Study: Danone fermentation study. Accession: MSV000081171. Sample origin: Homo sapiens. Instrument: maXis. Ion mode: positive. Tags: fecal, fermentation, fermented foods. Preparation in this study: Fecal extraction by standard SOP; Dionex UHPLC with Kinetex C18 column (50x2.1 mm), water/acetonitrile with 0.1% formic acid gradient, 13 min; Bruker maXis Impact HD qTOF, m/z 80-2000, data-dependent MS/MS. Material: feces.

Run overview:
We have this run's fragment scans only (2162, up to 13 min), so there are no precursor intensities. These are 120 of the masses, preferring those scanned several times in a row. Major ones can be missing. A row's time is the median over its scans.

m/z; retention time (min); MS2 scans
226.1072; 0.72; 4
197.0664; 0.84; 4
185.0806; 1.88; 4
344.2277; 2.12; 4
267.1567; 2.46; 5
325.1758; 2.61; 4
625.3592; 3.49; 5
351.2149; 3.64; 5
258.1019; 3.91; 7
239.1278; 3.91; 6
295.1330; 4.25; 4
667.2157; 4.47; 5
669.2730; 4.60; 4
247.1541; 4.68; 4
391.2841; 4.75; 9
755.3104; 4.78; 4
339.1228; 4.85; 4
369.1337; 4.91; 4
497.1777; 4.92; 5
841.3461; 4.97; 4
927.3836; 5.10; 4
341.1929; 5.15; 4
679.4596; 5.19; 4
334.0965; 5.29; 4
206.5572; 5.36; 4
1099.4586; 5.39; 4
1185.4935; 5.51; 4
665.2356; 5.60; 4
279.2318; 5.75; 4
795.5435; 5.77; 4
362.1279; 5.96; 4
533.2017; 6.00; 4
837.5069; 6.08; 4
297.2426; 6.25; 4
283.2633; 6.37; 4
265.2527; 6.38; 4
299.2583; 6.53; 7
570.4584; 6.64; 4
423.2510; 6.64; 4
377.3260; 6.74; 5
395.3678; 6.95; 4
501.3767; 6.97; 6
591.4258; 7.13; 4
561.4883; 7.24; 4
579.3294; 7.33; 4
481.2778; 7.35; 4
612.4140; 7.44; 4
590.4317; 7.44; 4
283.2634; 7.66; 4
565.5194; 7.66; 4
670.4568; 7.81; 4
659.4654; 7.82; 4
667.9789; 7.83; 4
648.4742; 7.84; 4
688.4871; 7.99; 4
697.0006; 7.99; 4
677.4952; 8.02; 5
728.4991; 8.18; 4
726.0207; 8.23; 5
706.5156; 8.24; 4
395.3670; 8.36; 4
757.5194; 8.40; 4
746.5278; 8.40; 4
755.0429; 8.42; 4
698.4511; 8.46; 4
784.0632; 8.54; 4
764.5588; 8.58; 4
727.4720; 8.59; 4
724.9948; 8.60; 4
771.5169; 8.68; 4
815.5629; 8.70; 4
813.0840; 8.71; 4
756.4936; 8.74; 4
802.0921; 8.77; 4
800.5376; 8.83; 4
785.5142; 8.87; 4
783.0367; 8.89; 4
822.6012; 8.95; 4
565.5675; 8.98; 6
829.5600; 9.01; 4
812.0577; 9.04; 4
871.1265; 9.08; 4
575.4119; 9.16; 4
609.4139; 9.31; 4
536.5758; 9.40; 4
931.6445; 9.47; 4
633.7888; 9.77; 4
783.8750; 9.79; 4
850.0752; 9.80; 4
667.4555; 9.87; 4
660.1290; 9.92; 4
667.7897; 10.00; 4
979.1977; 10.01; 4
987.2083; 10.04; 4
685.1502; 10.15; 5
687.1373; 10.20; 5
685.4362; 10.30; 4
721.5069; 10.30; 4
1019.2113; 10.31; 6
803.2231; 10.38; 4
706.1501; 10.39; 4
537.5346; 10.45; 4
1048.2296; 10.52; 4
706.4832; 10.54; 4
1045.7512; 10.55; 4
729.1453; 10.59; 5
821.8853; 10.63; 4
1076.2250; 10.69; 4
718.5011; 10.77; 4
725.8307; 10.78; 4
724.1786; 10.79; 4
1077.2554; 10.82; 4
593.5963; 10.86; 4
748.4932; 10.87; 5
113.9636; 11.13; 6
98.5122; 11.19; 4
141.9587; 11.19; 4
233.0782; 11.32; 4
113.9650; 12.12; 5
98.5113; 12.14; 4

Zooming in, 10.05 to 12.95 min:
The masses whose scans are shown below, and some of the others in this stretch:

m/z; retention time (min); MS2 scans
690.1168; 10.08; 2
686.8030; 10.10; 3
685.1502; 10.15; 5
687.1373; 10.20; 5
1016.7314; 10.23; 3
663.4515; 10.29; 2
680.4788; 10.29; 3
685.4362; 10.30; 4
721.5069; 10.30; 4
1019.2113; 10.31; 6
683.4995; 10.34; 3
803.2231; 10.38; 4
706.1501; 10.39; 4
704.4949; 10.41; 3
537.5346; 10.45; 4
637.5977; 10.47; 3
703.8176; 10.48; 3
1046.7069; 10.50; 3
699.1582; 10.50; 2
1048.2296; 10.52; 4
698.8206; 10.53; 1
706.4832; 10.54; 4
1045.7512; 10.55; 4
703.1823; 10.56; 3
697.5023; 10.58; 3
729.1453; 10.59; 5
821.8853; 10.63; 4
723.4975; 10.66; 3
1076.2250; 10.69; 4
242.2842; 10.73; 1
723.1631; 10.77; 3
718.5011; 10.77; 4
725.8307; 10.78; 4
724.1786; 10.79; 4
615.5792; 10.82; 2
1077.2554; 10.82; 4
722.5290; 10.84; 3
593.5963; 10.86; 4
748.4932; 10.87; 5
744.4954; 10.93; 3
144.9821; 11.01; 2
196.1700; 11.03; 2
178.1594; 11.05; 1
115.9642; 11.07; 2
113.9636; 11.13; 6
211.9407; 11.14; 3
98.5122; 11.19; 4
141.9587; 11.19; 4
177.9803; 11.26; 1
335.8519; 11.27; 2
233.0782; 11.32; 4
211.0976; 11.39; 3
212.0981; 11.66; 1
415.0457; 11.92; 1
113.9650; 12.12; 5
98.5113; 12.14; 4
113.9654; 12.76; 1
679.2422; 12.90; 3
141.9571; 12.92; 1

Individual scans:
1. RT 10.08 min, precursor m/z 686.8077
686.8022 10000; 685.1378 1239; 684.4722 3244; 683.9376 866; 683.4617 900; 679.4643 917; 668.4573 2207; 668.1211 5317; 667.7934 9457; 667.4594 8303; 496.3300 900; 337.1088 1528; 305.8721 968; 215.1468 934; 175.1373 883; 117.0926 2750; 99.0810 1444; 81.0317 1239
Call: Unassigned.

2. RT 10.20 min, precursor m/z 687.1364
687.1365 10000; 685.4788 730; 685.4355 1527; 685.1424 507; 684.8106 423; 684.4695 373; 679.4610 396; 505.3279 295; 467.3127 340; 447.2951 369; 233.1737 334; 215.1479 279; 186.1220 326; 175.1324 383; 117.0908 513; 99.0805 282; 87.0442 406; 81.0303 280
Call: Fragments with one fitting formula: 117.0908 C6H13O2+, 99.0805 C6H11O+, 87.0442 C4H7O2+.

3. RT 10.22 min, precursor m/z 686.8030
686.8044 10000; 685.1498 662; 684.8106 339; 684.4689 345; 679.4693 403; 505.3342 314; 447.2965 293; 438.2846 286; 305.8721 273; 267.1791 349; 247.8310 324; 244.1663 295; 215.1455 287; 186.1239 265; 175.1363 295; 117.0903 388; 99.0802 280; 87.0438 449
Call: Fragments with one fitting formula: 99.0802 C6H11O+, 87.0438 C4H7O2+.

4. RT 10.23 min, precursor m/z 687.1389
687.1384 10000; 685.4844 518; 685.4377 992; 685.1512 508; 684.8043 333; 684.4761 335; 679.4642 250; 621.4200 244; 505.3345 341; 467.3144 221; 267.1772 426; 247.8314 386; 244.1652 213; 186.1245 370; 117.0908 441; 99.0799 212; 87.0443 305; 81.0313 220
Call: Fragments with one fitting formula: 117.0908 C6H13O2+, 87.0443 C4H7O2+.

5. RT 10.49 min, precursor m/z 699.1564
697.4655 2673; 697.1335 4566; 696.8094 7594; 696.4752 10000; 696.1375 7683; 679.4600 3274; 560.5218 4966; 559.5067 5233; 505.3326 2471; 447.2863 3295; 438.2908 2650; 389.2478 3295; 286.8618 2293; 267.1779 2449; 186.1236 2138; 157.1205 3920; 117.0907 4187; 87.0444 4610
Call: Fragments with one fitting formula: 117.0907 C6H13O2+, 87.0444 C4H7O2+.

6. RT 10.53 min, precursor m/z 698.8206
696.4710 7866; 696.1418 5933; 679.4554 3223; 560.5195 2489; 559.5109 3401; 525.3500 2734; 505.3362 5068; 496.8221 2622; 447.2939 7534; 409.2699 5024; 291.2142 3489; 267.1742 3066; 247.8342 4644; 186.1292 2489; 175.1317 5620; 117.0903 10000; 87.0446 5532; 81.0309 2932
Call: Fragments with one fitting formula: 87.0446 C4H7O2+.

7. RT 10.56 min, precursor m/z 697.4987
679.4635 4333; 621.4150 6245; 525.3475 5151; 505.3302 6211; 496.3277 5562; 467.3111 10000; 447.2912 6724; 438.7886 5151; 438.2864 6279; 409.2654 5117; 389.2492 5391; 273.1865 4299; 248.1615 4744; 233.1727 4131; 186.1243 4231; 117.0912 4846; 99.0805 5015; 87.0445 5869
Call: Fragments with one fitting formula: 117.0912 C6H13O2+, 99.0805 C6H11O+, 87.0445 C4H7O2+.

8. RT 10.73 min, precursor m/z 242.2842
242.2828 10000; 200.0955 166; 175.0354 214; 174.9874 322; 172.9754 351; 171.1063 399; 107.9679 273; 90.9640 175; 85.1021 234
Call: Ion formula probably C16H36N+.

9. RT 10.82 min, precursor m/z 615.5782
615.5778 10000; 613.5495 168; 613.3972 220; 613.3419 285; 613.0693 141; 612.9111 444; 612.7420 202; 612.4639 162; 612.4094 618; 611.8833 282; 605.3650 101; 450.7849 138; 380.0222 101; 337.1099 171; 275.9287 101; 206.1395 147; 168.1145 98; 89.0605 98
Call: Ion formula probably C38H76N2NaO2+. This ion alone may not settle the call.

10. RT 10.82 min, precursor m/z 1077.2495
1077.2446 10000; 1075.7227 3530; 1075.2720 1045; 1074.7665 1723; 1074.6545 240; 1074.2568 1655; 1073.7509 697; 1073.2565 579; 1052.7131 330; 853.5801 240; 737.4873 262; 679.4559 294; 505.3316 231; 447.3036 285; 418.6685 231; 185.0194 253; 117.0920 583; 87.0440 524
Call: Fragments with one fitting formula: 87.0440 C4H7O2+.

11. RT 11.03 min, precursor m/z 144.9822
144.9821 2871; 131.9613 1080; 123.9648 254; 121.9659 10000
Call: Reads as inorganic or metal-containing ion. Estimated probability 0.80.

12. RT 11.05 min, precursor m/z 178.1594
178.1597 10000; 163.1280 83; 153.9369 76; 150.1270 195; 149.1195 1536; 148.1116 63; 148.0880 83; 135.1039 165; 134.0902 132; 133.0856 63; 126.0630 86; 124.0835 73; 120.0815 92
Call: C12H20N+; most likely C12H19N as [M+H]+. No structure assigned. Estimated probability 0.80.
Peak formulas, by exact mass: m/z 120.0815 C8H10N+ | m/z 135.1039 C9H13N+• | m/z 148.1116 C10H14N+ | m/z 149.1195 C10H15N+• | m/z 150.1270 C10H16N+ | m/z 178.1597 C12H20N+ (precursor)

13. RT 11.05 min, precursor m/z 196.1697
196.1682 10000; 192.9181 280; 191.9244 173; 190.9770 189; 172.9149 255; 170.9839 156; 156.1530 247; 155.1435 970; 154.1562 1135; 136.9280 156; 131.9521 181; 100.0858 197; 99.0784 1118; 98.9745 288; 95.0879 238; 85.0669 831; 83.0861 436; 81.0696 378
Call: Ion formula C12H22NO+; adduct and structure open. This scan alone may not settle the call.

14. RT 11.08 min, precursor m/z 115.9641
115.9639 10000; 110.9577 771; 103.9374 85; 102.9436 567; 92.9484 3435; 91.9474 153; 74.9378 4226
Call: Reads as inorganic or metal-containing ion. Estimated probability 0.80.

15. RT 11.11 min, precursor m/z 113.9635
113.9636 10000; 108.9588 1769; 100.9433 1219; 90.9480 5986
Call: Reads as inorganic or metal-containing ion. Estimated probability 0.80.

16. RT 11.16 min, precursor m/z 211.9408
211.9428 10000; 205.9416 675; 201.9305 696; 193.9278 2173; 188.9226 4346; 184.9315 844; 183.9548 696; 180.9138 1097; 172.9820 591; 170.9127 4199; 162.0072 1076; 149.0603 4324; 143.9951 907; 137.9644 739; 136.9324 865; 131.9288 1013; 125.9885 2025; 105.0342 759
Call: Reads as inorganic or metal-containing ion. Estimated probability 0.80.

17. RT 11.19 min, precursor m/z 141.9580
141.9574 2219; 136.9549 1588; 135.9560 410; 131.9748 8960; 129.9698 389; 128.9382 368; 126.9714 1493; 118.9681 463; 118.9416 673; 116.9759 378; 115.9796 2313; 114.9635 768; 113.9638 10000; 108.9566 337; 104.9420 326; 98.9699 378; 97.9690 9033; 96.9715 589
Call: Reads as inorganic or metal-containing ion. Estimated probability 0.80.

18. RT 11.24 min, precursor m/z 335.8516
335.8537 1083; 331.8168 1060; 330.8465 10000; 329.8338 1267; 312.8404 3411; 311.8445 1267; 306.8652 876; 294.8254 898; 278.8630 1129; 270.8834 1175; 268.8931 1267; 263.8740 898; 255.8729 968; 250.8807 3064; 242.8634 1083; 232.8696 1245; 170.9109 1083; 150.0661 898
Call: Reads as inorganic or metal-containing ion. Estimated probability 0.65.

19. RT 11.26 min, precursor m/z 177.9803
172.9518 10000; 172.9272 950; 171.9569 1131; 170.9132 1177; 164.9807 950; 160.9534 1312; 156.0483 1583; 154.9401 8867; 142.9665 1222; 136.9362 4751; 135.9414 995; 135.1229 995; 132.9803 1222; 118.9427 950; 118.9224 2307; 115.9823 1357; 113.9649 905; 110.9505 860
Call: Reads as inorganic or metal-containing ion. Estimated probability 0.80.

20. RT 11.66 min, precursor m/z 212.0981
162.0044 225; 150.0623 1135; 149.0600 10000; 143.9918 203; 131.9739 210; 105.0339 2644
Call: Ion formula probably C9H16NaO4+. The selected precursor is its M+1 isotope peak.

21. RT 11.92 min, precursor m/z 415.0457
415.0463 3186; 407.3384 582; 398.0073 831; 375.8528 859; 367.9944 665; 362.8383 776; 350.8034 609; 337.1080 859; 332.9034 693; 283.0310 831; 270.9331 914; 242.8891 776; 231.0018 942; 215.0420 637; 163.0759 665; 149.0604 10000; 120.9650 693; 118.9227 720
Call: Ion formula probably C15H16ClN4O6S+. This scan alone may not settle the call. Estimated probability 0.68.
Structure candidates for C15H15ClN4O6S [M+H]+, most likely first: CCOC(=O)c1ccccc1S(=O)(=O)NC(=O)Nc1nc(Cl)cc(OC)n1: 0.31 | none of these: 0.69
Peak formulas, by exact mass: m/z 149.0604 C9H9O2+ | m/z 163.0759 C10H11O2+ | m/z 283.0310 C12H12ClN2O2S+ | m/z 415.0463 C15H16ClN4O6S+ (precursor)

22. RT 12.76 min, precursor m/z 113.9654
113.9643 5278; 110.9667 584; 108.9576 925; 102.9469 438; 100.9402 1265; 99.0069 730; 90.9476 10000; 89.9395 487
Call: Reads as iron adduct ion (FeC2H4NO+). Estimated probability 0.96.

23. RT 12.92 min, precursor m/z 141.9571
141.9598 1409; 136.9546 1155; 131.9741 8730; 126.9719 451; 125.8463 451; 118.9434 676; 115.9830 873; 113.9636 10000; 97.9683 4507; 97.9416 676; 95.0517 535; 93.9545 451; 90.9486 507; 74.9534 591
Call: Reads as inorganic or metal-containing ion. Estimated probability 0.80.

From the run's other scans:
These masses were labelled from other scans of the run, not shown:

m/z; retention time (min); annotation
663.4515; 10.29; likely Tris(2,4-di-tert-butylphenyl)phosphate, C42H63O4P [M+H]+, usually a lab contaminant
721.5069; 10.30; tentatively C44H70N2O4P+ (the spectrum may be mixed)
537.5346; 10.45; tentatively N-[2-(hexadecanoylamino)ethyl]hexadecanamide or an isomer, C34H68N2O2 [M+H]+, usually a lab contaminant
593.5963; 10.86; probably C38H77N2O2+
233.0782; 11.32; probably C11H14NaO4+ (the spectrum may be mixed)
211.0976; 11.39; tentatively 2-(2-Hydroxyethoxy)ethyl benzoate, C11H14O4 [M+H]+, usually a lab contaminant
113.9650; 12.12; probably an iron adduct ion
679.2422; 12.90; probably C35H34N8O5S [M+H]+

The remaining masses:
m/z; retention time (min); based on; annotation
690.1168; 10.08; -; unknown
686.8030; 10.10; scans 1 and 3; unknown
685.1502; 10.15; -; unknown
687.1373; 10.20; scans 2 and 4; unknown
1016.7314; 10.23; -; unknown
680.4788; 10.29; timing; probably [M+NH4]+ of the molecule that gives 663.4515 (likely Tris(2,4-di-tert-butylphenyl)phosphate), usually a lab contaminant
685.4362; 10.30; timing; probably [M+Na]+ of the molecule that gives 663.4515 (likely Tris(2,4-di-tert-butylphenyl)phosphate), usually a lab contaminant
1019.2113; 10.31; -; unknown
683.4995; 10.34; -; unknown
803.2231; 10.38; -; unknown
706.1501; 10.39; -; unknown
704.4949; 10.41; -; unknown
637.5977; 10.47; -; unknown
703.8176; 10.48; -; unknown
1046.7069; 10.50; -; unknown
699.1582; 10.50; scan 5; unknown
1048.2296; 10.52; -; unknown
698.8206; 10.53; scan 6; unknown
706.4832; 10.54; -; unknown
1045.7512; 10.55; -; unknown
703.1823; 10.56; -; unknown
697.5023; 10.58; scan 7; unknown
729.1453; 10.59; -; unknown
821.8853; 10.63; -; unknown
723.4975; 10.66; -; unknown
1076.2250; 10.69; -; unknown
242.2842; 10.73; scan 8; tentatively C16H36N+
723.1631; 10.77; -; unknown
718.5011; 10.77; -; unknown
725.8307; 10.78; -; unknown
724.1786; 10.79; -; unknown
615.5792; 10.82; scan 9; tentatively C38H76N2NaO2+
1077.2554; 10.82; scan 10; unknown
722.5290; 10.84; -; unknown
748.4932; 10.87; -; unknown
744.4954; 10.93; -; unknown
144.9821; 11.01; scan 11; probably an inorganic or metal-containing ion
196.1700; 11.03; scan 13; probably C12H22NO+
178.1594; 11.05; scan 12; probably C12H19N [M+H]+
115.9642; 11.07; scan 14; probably an inorganic or metal-containing ion
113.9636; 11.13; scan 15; probably an inorganic or metal-containing ion
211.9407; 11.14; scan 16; probably an inorganic or metal-containing ion
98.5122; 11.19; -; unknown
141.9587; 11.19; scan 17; probably an inorganic or metal-containing ion
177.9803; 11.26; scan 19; probably an inorganic or metal-containing ion
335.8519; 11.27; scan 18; probably an inorganic or metal-containing ion
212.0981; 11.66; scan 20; perhaps an isotope peak of C9H16NaO4+
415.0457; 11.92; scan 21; tentatively C15H16ClN4O6S+
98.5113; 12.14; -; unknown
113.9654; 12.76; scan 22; probably an iron adduct ion
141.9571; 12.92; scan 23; probably an inorganic or metal-containing ion

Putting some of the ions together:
- At 10.29 min, 3 masses probably come from one molecule, likely Tris(2,4-di-tert-butylphenyl)phosphate (C42H63O4P), usually a lab contaminant: 663.4515 [M+H]+, 685.4362 [M+Na]+ and 680.4788 [M+NH4]+.